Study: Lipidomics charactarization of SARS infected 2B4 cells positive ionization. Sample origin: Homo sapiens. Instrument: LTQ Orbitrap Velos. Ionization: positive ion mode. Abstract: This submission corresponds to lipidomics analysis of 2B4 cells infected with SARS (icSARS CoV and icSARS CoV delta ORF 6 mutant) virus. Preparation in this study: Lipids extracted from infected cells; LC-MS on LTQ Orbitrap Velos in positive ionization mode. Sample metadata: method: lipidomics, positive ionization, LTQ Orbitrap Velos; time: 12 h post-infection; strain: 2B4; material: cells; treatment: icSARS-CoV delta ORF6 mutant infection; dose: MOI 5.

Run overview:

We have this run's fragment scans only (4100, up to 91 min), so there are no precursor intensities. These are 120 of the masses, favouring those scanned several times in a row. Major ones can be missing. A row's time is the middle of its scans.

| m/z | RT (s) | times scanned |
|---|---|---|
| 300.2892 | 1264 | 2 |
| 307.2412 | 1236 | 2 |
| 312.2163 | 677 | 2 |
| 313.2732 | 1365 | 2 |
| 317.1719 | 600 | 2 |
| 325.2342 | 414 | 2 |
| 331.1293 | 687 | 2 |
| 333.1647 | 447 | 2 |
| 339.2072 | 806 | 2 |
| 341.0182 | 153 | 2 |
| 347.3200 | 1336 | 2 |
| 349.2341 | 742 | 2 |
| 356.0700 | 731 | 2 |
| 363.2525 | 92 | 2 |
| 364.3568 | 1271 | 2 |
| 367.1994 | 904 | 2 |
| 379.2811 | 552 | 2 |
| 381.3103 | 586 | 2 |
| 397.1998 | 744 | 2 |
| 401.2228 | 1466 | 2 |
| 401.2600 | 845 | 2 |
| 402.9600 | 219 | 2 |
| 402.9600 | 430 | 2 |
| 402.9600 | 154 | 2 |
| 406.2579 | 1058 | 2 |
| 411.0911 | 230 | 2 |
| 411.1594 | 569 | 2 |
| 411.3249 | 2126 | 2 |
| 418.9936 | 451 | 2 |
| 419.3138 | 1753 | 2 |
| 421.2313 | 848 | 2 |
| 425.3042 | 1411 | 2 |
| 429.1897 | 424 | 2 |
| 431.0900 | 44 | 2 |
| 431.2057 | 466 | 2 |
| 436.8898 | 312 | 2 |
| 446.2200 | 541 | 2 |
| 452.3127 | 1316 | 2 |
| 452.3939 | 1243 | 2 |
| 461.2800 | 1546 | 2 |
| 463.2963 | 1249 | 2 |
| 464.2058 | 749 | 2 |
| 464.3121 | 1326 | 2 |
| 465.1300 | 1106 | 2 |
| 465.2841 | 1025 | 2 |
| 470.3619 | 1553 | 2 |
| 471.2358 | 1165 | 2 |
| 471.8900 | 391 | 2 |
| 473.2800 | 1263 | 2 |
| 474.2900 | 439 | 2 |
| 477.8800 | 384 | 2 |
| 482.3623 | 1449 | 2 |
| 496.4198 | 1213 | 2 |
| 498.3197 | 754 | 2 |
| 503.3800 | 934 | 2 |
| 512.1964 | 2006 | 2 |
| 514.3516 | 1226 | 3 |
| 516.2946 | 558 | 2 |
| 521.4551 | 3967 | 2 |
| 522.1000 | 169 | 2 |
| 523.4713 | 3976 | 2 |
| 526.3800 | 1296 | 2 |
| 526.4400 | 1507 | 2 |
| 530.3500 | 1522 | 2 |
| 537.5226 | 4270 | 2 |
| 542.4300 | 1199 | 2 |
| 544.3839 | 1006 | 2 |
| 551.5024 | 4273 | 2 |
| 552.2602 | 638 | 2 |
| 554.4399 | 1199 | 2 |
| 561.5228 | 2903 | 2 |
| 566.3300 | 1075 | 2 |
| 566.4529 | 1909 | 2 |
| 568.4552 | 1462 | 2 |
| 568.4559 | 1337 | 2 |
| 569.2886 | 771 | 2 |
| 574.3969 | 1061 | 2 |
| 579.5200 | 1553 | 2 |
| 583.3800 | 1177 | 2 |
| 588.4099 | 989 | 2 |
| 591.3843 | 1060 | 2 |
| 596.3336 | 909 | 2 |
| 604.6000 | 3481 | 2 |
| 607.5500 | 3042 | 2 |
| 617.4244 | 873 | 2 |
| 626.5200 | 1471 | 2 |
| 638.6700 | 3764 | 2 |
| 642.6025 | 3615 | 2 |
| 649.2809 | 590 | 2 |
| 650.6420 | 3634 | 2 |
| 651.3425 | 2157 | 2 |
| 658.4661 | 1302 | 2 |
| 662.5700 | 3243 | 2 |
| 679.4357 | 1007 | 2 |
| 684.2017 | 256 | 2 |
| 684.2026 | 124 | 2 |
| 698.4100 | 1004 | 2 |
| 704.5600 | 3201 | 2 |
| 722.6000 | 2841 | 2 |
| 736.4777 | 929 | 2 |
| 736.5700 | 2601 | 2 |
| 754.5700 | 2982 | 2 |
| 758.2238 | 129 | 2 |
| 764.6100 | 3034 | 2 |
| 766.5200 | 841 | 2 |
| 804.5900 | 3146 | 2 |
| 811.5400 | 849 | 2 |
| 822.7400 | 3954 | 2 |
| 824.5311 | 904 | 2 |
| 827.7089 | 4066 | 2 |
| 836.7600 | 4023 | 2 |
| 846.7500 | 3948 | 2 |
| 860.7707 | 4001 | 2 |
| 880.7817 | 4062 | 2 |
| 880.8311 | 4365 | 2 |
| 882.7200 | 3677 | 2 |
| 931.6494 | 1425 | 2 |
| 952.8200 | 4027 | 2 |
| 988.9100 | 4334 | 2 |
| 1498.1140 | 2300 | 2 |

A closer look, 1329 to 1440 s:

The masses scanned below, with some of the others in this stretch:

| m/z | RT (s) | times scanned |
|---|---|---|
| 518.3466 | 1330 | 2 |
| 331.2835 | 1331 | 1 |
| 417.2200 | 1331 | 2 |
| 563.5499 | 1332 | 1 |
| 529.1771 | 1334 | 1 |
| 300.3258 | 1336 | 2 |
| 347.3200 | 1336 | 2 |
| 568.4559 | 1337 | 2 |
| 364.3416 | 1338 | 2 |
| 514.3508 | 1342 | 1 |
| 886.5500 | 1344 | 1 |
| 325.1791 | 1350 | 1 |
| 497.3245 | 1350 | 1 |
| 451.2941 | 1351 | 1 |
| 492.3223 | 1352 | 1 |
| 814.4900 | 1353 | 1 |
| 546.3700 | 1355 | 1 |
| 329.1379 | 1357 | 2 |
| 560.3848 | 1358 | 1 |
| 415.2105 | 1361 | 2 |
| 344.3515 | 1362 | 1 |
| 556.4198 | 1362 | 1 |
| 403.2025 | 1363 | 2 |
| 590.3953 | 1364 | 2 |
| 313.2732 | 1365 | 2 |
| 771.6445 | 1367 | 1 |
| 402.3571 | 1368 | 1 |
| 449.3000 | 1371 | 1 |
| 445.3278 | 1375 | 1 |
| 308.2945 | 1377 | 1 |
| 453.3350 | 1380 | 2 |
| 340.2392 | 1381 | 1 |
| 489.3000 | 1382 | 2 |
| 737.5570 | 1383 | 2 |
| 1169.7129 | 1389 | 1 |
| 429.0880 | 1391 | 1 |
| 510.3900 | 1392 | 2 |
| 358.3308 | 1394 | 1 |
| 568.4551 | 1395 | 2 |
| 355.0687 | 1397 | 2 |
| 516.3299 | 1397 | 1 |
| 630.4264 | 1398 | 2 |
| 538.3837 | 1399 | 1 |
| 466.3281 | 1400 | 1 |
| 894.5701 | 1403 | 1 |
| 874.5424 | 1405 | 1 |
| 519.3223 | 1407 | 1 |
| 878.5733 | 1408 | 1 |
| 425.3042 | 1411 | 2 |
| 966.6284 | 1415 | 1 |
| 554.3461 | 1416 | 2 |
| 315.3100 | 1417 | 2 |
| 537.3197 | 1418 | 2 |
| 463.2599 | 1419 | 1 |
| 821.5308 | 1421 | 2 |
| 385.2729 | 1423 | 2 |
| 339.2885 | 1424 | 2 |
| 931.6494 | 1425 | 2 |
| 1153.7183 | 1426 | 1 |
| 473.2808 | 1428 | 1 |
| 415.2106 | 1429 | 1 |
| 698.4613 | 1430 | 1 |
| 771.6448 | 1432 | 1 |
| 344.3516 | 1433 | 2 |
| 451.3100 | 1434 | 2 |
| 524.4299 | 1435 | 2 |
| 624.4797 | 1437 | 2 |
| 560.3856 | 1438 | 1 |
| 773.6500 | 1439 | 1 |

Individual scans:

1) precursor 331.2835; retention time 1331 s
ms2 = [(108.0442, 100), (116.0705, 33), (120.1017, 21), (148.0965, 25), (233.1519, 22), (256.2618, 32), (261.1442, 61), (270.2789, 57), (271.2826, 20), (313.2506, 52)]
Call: Ion formula probably C19H39O4+. This scan alone may not settle the call.

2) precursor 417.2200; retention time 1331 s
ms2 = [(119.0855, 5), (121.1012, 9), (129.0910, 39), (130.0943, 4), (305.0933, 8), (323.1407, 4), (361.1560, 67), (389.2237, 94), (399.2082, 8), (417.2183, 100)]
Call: By mass alone: 129.0910 C7H13O2+, 121.1012 C9H13+, 119.0855 C9H11+. Tentative formulas, best first: C23H33N2O3S+ 0.42. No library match.

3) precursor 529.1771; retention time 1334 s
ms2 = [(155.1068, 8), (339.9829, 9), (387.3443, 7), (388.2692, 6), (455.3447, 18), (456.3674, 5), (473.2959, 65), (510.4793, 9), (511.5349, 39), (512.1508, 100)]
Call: Mass differences fit NH3 to 512.1508. By mass alone: 155.1068 C9H15O2+. Formula: undetermined. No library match.

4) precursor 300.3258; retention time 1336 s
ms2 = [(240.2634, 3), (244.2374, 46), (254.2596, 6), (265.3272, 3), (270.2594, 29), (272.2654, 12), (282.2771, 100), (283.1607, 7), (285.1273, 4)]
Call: The ion is C19H42NO+. This scan alone may not settle the call. Much of the strong signal is not assigned to this ion.

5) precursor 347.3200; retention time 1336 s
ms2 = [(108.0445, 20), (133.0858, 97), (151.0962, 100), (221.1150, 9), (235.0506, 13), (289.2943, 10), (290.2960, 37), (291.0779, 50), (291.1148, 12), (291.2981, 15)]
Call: By mass alone: 133.0858 C6H13O3+, 108.0445 C6H6NO+. Formula: undetermined. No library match.

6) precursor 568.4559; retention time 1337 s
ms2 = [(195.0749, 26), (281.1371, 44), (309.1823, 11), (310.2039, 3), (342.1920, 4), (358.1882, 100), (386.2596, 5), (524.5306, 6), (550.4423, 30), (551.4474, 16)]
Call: Ion formula probably C33H62NO6+.

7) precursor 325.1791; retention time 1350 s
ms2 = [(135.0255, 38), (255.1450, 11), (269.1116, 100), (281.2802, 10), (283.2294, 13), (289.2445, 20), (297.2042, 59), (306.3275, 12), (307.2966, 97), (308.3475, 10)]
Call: Ion formula probably C21H25O3+. This scan alone may not settle the call. Much of the strong signal is not assigned to this ion.

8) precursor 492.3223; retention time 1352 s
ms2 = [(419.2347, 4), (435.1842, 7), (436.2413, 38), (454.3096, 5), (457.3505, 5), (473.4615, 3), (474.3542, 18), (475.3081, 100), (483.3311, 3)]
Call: Ion formula probably C28H47NO4P+. This ion alone may not settle the call. Much of the strong signal is not assigned to this ion.

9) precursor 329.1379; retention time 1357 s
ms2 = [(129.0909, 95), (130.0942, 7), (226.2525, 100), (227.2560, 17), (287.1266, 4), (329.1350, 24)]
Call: Ion formula probably C19H21O5+. This scan alone may not settle the call.

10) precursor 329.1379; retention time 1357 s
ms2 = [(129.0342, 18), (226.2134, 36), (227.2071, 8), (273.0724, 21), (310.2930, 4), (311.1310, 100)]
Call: Ion formula probably C19H21O5+.

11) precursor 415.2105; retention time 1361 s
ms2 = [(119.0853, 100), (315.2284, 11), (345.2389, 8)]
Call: Ion formula probably C24H31O6+.
Possible structures for C24H30O6 [M+H]+ (probability): 0.16 Dimethyldibenzylidene sorbitol, Cc1ccc(C2OC3COC(c4ccc(C)c(C)c4)OC3C(C(O)CO)O2)cc1C; 0.08 CCc1ccc(C2OC3COC(c4ccc(CC)cc4)OC3C(C(O)CO)O2)cc1; 0.76 not listed
Assigned peaks: m/z 119.0853 C9H11+

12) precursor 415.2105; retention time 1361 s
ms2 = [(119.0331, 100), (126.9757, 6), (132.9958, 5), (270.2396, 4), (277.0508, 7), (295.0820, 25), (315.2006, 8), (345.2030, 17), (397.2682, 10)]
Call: Ion formula probably C24H31O6+. This scan alone may not settle the call.
Possible structures for C24H30O6 [M+H]+ (probability): 0.10 Dimethyldibenzylidene sorbitol, Cc1ccc(C2OC3COC(c4ccc(C)c(C)c4)OC3C(C(O)CO)O2)cc1C; 0.05 CCc1ccc(C2OC3COC(c4ccc(CC)cc4)OC3C(C(O)CO)O2)cc1; 0.85 not listed
Assigned peaks: m/z 119.0331 C4H7O4+

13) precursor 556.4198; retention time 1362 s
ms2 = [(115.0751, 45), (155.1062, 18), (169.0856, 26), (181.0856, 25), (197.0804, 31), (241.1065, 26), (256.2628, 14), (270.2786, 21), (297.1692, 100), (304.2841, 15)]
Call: Ion formula probably C31H58NO7+.
Assigned peaks: m/z 115.0751 C6H11O2+; m/z 155.1062 C9H15O2+; m/z 169.0856 C9H13O3+; m/z 181.0856 C10H13O3+; m/z 197.0804 C10H13O4+; m/z 241.1065 C12H17O5+; m/z 256.2628 C16H34NO+; m/z 270.2786 C17H36NO+; m/z 297.1692 C16H25O5+; m/z 304.2841 C17H38NO3+

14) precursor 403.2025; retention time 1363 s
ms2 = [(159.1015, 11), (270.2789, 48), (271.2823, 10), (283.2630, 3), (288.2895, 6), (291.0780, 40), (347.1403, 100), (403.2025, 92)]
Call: Tentatively Cc1cc2c(c(C(C)(C)C)c1)OP(=O)(O)Oc1c(cc(C)cc1C(C)(C)C)C2 (C23H31O4P, [M+H]+).
Possible structures for C23H31O4P [M+H]+ (probability): 0.56 Cc1cc2c(c(C(C)(C)C)c1)OP(=O)(O)Oc1c(cc(C)cc1C(C)(C)C)C2; 0.44 not listed
Assigned peaks: m/z 291.0780 C15H16O4P+ loss of C8H16; m/z 347.1403 C19H24O4P+ loss of C4H8; m/z 403.2025 precursor

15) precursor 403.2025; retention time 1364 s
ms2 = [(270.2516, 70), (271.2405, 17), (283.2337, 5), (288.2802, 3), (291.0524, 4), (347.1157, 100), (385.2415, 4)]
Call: Ion formula probably C23H32O4P+. This scan alone may not settle the call. Much of the strong signal is not assigned to this ion.

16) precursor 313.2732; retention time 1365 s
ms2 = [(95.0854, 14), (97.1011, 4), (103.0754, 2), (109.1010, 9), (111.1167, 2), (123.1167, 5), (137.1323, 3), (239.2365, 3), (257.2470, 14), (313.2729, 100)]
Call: Probably MG 16:0, C19H38O4, as [M+H-H2O]+.
Assigned peaks: m/z 95.0854 C7H11+; m/z 97.1011 C7H13+; m/z 103.0754 C5H11O2+; m/z 109.1010 C8H13+; m/z 111.1167 C8H15+; m/z 123.1167 C9H15+ loss of C10H22O3; m/z 137.1323 C10H17+ loss of C9H20O3; m/z 239.2365 C16H31O+ loss of C3H6O2; m/z 257.2470 C16H33O2+ loss of C3H4O; m/z 313.2729 precursor

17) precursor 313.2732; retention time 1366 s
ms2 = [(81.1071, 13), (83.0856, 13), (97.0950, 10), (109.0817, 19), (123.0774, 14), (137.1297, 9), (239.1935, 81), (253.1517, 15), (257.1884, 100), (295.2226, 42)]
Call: Ion formula probably C19H37O3+. Much of the strong signal is not assigned to this ion.

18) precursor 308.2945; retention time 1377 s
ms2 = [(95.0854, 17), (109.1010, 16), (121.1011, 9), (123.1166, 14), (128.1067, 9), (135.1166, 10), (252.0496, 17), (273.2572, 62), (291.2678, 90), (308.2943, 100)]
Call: Tentatively the lipid FA 20:2 amide (C20H37NO, [M+H]+).
Assigned peaks: m/z 95.0854 C7H11+; m/z 109.1010 C8H13+ loss of C12H25NO; m/z 121.1011 C9H13+ loss of C11H25NO; m/z 123.1166 C9H15+ loss of C11H23NO; m/z 128.1067 C7H14NO+ loss of C13H24; m/z 135.1166 C10H15+ loss of C10H23NO; m/z 273.2572 C20H33+ loss of H2O + NH3; m/z 291.2678 C20H35O+ loss of NH3; m/z 308.2943 precursor

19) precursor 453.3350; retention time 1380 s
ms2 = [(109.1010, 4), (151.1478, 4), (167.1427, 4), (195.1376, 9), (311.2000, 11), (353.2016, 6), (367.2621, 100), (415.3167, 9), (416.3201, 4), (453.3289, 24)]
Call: Ion formula probably C30H45O3+.
Assigned peaks: m/z 195.1376 C12H19O2+; m/z 311.2000 C21H27O2+ loss of C9H18O; m/z 367.2621 C25H35O2+ loss of C5H10O

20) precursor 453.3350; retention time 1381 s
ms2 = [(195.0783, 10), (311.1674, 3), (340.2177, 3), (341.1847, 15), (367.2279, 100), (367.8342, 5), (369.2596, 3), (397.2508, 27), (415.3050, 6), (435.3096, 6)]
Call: Ion formula probably C30H45O3+.
Assigned peaks: m/z 367.2279 C24H31O3+ loss of C6H14

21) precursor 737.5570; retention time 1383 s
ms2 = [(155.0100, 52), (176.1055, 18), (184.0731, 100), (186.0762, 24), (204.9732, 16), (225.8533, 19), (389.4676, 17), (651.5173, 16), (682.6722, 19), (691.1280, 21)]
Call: C42H78N2O6P+; most likely C42H77N2O6P as [M+H]+. No structure assigned.

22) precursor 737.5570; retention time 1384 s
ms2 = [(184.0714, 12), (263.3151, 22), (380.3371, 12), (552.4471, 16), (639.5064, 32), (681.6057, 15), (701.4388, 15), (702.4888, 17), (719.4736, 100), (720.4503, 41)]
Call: Ion formula probably C42H78N2O6P+. This scan alone may not settle the call. Much of the strong signal is not assigned to this ion.

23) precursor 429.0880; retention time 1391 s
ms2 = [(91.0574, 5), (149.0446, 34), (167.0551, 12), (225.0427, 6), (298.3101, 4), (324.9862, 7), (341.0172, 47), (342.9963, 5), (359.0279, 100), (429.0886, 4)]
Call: Reads as siloxane background ion.

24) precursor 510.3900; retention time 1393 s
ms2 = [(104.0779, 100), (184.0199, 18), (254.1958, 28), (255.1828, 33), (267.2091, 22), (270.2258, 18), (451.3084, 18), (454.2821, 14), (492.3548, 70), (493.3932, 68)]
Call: Ion formula probably C26H57NO6P+. This scan alone may not settle the call.

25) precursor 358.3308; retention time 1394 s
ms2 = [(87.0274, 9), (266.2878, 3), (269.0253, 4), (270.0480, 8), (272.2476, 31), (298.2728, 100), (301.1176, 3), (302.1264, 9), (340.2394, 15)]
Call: The ion is C21H44NO3+. This scan alone may not settle the call.
Assigned peaks: m/z 298.2728 C18H36NO2+ loss of C3H8O

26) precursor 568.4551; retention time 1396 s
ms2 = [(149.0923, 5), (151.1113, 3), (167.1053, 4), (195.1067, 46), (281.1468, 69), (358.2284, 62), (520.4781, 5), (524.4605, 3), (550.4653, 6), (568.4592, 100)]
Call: Ion formula probably C33H62NO6+. This scan alone may not settle the call. Much of the strong signal is not assigned to this ion.

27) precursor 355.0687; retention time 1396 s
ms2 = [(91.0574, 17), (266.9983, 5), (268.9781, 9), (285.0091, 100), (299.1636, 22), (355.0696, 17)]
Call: Reads as siloxane background ion.

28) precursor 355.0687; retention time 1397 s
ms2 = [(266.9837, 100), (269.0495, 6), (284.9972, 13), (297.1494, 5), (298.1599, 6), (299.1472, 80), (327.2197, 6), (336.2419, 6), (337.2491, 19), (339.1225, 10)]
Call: Reads as siloxane background ion. This scan alone may not settle the call.

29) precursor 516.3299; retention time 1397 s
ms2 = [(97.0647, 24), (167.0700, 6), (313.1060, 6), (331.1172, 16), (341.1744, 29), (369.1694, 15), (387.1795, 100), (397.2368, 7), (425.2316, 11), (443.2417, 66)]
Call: C30H46NO6+; most likely C30H42O6 as [M+NH4]+. No structure assigned.
Assigned peaks: m/z 97.0647 C6H9O+; m/z 167.0700 C9H11O3+; m/z 331.1172 C18H19O6+ loss of C12H27N; m/z 341.1744 C21H25O4+ loss of C9H21NO2; m/z 387.1795 C22H27O6+ loss of C8H19N; m/z 397.2368 C25H33O4+ loss of C5H13NO2; m/z 443.2417 C26H35O6+ loss of C4H11N

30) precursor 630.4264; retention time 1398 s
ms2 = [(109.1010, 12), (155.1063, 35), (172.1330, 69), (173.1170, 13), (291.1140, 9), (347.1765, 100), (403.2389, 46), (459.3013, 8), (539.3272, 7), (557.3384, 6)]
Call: Ion formula probably C37H61NO5P+.
Assigned peaks: m/z 109.1010 C8H13+; m/z 155.1063 C9H15O2+; m/z 172.1330 C9H18NO2+; m/z 291.1140 C16H20O3P+; m/z 347.1765 C20H28O3P+; m/z 403.2389 C24H36O3P+; m/z 459.3013 C28H44O3P+ loss of C9H17NO2; m/z 557.3384 C33H50O5P+ loss of C4H11N

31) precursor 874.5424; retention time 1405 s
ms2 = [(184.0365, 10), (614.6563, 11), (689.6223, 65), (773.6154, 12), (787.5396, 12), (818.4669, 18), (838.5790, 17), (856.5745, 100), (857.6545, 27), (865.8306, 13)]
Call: Ion formula probably C45H81NO13P+. This ion alone may not settle the call. Much of the strong signal is not assigned to this ion.

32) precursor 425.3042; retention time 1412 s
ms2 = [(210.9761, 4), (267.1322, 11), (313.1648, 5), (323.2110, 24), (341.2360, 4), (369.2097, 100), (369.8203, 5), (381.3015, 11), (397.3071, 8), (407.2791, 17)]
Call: The ion is C28H41O3+. This scan alone may not settle the call. Much of the strong signal is not assigned to this ion.

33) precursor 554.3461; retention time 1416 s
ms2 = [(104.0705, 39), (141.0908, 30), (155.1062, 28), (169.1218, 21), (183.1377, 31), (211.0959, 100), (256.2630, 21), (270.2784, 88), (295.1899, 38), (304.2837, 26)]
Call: Tentative formulas, best first: C33H48NO6+ 0.76. If C33H48NO6+: assigned ions: 304.2837 C17H38NO3+, 295.1899 C17H27O4+, 270.2784 C17H36NO+, 256.2630 C16H34NO+, 211.0959 C11H15O4+, 183.1377 C11H19O2+, 169.1218 C10H17O2+, 155.1062 C9H15O2+, 141.0908 C8H13O2+, 104.0705 C4H10NO2+. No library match.

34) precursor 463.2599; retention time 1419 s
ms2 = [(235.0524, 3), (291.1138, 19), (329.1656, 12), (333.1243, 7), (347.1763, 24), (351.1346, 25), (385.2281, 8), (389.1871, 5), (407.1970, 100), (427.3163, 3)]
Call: Mass differences fit C4H8 to 407.1970. Tentative formulas, best first: C26H40O5P+ 0.28. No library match.

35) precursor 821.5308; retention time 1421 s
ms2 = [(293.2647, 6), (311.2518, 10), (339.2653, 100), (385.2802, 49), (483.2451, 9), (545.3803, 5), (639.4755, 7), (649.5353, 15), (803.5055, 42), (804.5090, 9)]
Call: Ion formula probably C46H78O10P+. This scan alone may not settle the call.

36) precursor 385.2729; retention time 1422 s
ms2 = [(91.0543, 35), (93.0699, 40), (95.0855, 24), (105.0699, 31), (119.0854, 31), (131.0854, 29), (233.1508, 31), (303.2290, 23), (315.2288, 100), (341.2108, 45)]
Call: The ion is C25H37O3+.
Assigned peaks: m/z 91.0543 C7H7+; m/z 93.0699 C7H9+; m/z 95.0855 C7H11+; m/z 105.0699 C8H9+; m/z 119.0854 C9H11+; m/z 131.0854 C10H11+; m/z 341.2108 C22H29O3+ loss of C3H8

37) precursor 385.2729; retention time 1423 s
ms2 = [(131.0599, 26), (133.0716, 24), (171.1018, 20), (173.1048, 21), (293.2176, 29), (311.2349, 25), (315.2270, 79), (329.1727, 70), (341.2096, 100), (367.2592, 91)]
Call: Ion formula probably C25H37O3+. Much of the strong signal is not assigned to this ion.

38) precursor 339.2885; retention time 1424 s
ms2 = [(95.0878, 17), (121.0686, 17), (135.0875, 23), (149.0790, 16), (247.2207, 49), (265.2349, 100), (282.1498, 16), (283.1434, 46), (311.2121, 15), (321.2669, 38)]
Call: The ion is C21H39O3+. This scan alone may not settle the call. Much of the strong signal is not assigned to this ion.

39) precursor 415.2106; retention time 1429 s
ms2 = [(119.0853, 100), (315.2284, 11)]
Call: Ion formula probably C24H31O6+.
Possible structures for C24H30O6 [M+H]+ (probability): 0.17 CCc1ccc(C2OC3COC(c4ccc(CC)cc4)OC3C(C(O)CO)O2)cc1; 0.07 Dimethyldibenzylidene sorbitol, Cc1ccc(C2OC3COC(c4ccc(C)c(C)c4)OC3C(C(O)CO)O2)cc1C; 0.76 not listed
Assigned peaks: m/z 119.0853 C9H11+

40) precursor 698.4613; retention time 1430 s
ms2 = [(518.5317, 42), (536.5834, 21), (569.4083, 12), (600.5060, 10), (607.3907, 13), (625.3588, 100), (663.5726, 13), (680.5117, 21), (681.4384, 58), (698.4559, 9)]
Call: Mass differences fit NH3 to 681.4384. Tentative formulas, best first: C36H69NNaO8S+ 0.97. The first would be C36H69NO8S as [M+Na]+. If C36H69NNaO8S+: peaks explained: 681.4384 C36H66NaO8S+, 569.4083 C29H61O8S+, 518.5317 C35H68NO+. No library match.

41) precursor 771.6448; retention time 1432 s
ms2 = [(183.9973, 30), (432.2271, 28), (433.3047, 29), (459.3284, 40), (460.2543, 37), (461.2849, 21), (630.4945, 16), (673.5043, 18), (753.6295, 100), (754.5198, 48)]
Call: Ion formula probably C44H87N2O8+.

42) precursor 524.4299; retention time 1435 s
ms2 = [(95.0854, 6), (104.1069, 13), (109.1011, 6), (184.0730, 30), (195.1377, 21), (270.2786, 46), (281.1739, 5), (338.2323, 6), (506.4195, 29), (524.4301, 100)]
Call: Mass differences fit H2O to 506.4195. By mass alone: 109.1011 C8H13+, 104.1069 C5H14NO+, 95.0854 C7H11+. Formula: undetermined. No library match.

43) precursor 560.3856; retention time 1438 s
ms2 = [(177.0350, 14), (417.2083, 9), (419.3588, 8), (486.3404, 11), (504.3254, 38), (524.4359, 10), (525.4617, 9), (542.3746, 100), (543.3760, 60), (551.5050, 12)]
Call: Mass differences fit H2O to 542.3746, C4H8 to 504.3254. Formula: undetermined. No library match.

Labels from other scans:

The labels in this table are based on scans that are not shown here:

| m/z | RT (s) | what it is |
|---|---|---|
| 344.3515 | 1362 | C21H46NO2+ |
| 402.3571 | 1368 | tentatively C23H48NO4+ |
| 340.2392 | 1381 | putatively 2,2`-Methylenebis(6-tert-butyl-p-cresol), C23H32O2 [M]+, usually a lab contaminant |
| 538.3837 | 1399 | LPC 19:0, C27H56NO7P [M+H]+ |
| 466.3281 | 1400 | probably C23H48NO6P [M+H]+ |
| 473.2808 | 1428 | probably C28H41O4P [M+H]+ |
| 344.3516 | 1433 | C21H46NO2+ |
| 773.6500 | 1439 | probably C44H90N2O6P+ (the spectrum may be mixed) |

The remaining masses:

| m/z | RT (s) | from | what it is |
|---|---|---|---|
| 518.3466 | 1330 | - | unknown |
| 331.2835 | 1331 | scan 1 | tentatively C19H39O4+ |
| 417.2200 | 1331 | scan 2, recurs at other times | unknown (perhaps background, or a peak's tail) |
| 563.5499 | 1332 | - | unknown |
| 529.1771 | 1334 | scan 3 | unknown |
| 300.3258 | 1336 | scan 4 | probably C19H42NO+ (the spectrum may be mixed) |
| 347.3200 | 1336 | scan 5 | unknown |
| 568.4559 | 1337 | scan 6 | tentatively C33H62NO6+ |
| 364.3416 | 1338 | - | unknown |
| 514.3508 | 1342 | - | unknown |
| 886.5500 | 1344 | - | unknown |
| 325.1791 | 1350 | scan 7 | tentatively C21H25O3+ (the spectrum may be mixed) |
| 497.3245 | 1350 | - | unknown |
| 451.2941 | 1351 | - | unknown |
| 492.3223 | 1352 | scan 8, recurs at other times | tentatively C28H47NO4P+ (the spectrum may be mixed) (perhaps background, or a peak's tail) |
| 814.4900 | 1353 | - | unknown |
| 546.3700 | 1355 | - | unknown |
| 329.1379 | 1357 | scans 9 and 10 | tentatively C19H21O5+ |
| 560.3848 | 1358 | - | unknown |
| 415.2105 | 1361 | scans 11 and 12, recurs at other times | tentatively C24H31O6+ (perhaps background, or a peak's tail) |
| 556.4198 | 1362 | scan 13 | tentatively C31H58NO7+ |
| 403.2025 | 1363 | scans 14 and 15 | tentatively Cc1cc2c(c(C(C)(C)C)c1)OP(=O)(O)Oc1c(cc(C)cc1C(C)(C)C)C2, C23H31O4P [M+H]+ |
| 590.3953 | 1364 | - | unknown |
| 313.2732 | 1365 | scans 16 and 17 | likely MG 16:0, C19H38O4 [M+H-H2O]+ |
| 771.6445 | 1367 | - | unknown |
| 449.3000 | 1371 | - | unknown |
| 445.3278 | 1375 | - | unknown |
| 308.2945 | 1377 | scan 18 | tentatively FA 20:2 amide, C20H37NO [M+H]+ |
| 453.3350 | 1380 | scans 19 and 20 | tentatively C30H45O3+ |
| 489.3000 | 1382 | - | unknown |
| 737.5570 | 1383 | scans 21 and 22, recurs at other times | probably C42H77N2O6P [M+H]+ (perhaps background, or a peak's tail) |
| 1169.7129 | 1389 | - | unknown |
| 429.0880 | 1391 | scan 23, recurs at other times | probably a siloxane background ion (perhaps background, or a peak's tail) |
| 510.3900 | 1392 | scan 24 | tentatively C26H57NO6P+ |
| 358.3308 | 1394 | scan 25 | probably C21H44NO3+ |
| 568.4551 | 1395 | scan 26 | tentatively C33H62NO6+ (the spectrum may be mixed) |
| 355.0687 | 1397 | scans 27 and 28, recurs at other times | probably a siloxane background ion (perhaps background, or a peak's tail) |
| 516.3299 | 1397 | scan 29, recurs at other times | probably C30H42O6 [M+NH4]+ (perhaps background, or a peak's tail) |
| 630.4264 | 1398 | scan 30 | tentatively C37H61NO5P+ |
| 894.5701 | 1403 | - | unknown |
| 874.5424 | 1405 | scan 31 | tentatively C45H81NO13P+ (the spectrum may be mixed) |
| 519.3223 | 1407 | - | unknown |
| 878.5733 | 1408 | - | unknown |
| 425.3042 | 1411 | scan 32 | probably C28H41O3+ (the spectrum may be mixed) |
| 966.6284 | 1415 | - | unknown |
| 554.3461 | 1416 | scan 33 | unknown |
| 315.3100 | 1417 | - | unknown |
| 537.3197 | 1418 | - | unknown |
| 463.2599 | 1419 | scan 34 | unknown |
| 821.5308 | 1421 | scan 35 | tentatively C46H78O10P+ |
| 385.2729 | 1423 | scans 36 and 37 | C25H37O3+ |
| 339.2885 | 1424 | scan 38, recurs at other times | probably C21H39O3+ (the spectrum may be mixed) (perhaps background, or a peak's tail) |
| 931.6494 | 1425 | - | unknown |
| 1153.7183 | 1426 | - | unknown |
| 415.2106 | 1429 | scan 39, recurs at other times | tentatively C24H31O6+ (perhaps background, or a peak's tail) |
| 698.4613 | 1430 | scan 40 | unknown |
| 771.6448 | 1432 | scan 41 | tentatively C44H87N2O8+ |
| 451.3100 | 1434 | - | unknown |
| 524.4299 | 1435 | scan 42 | unknown |
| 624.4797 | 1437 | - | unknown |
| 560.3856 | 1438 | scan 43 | unknown |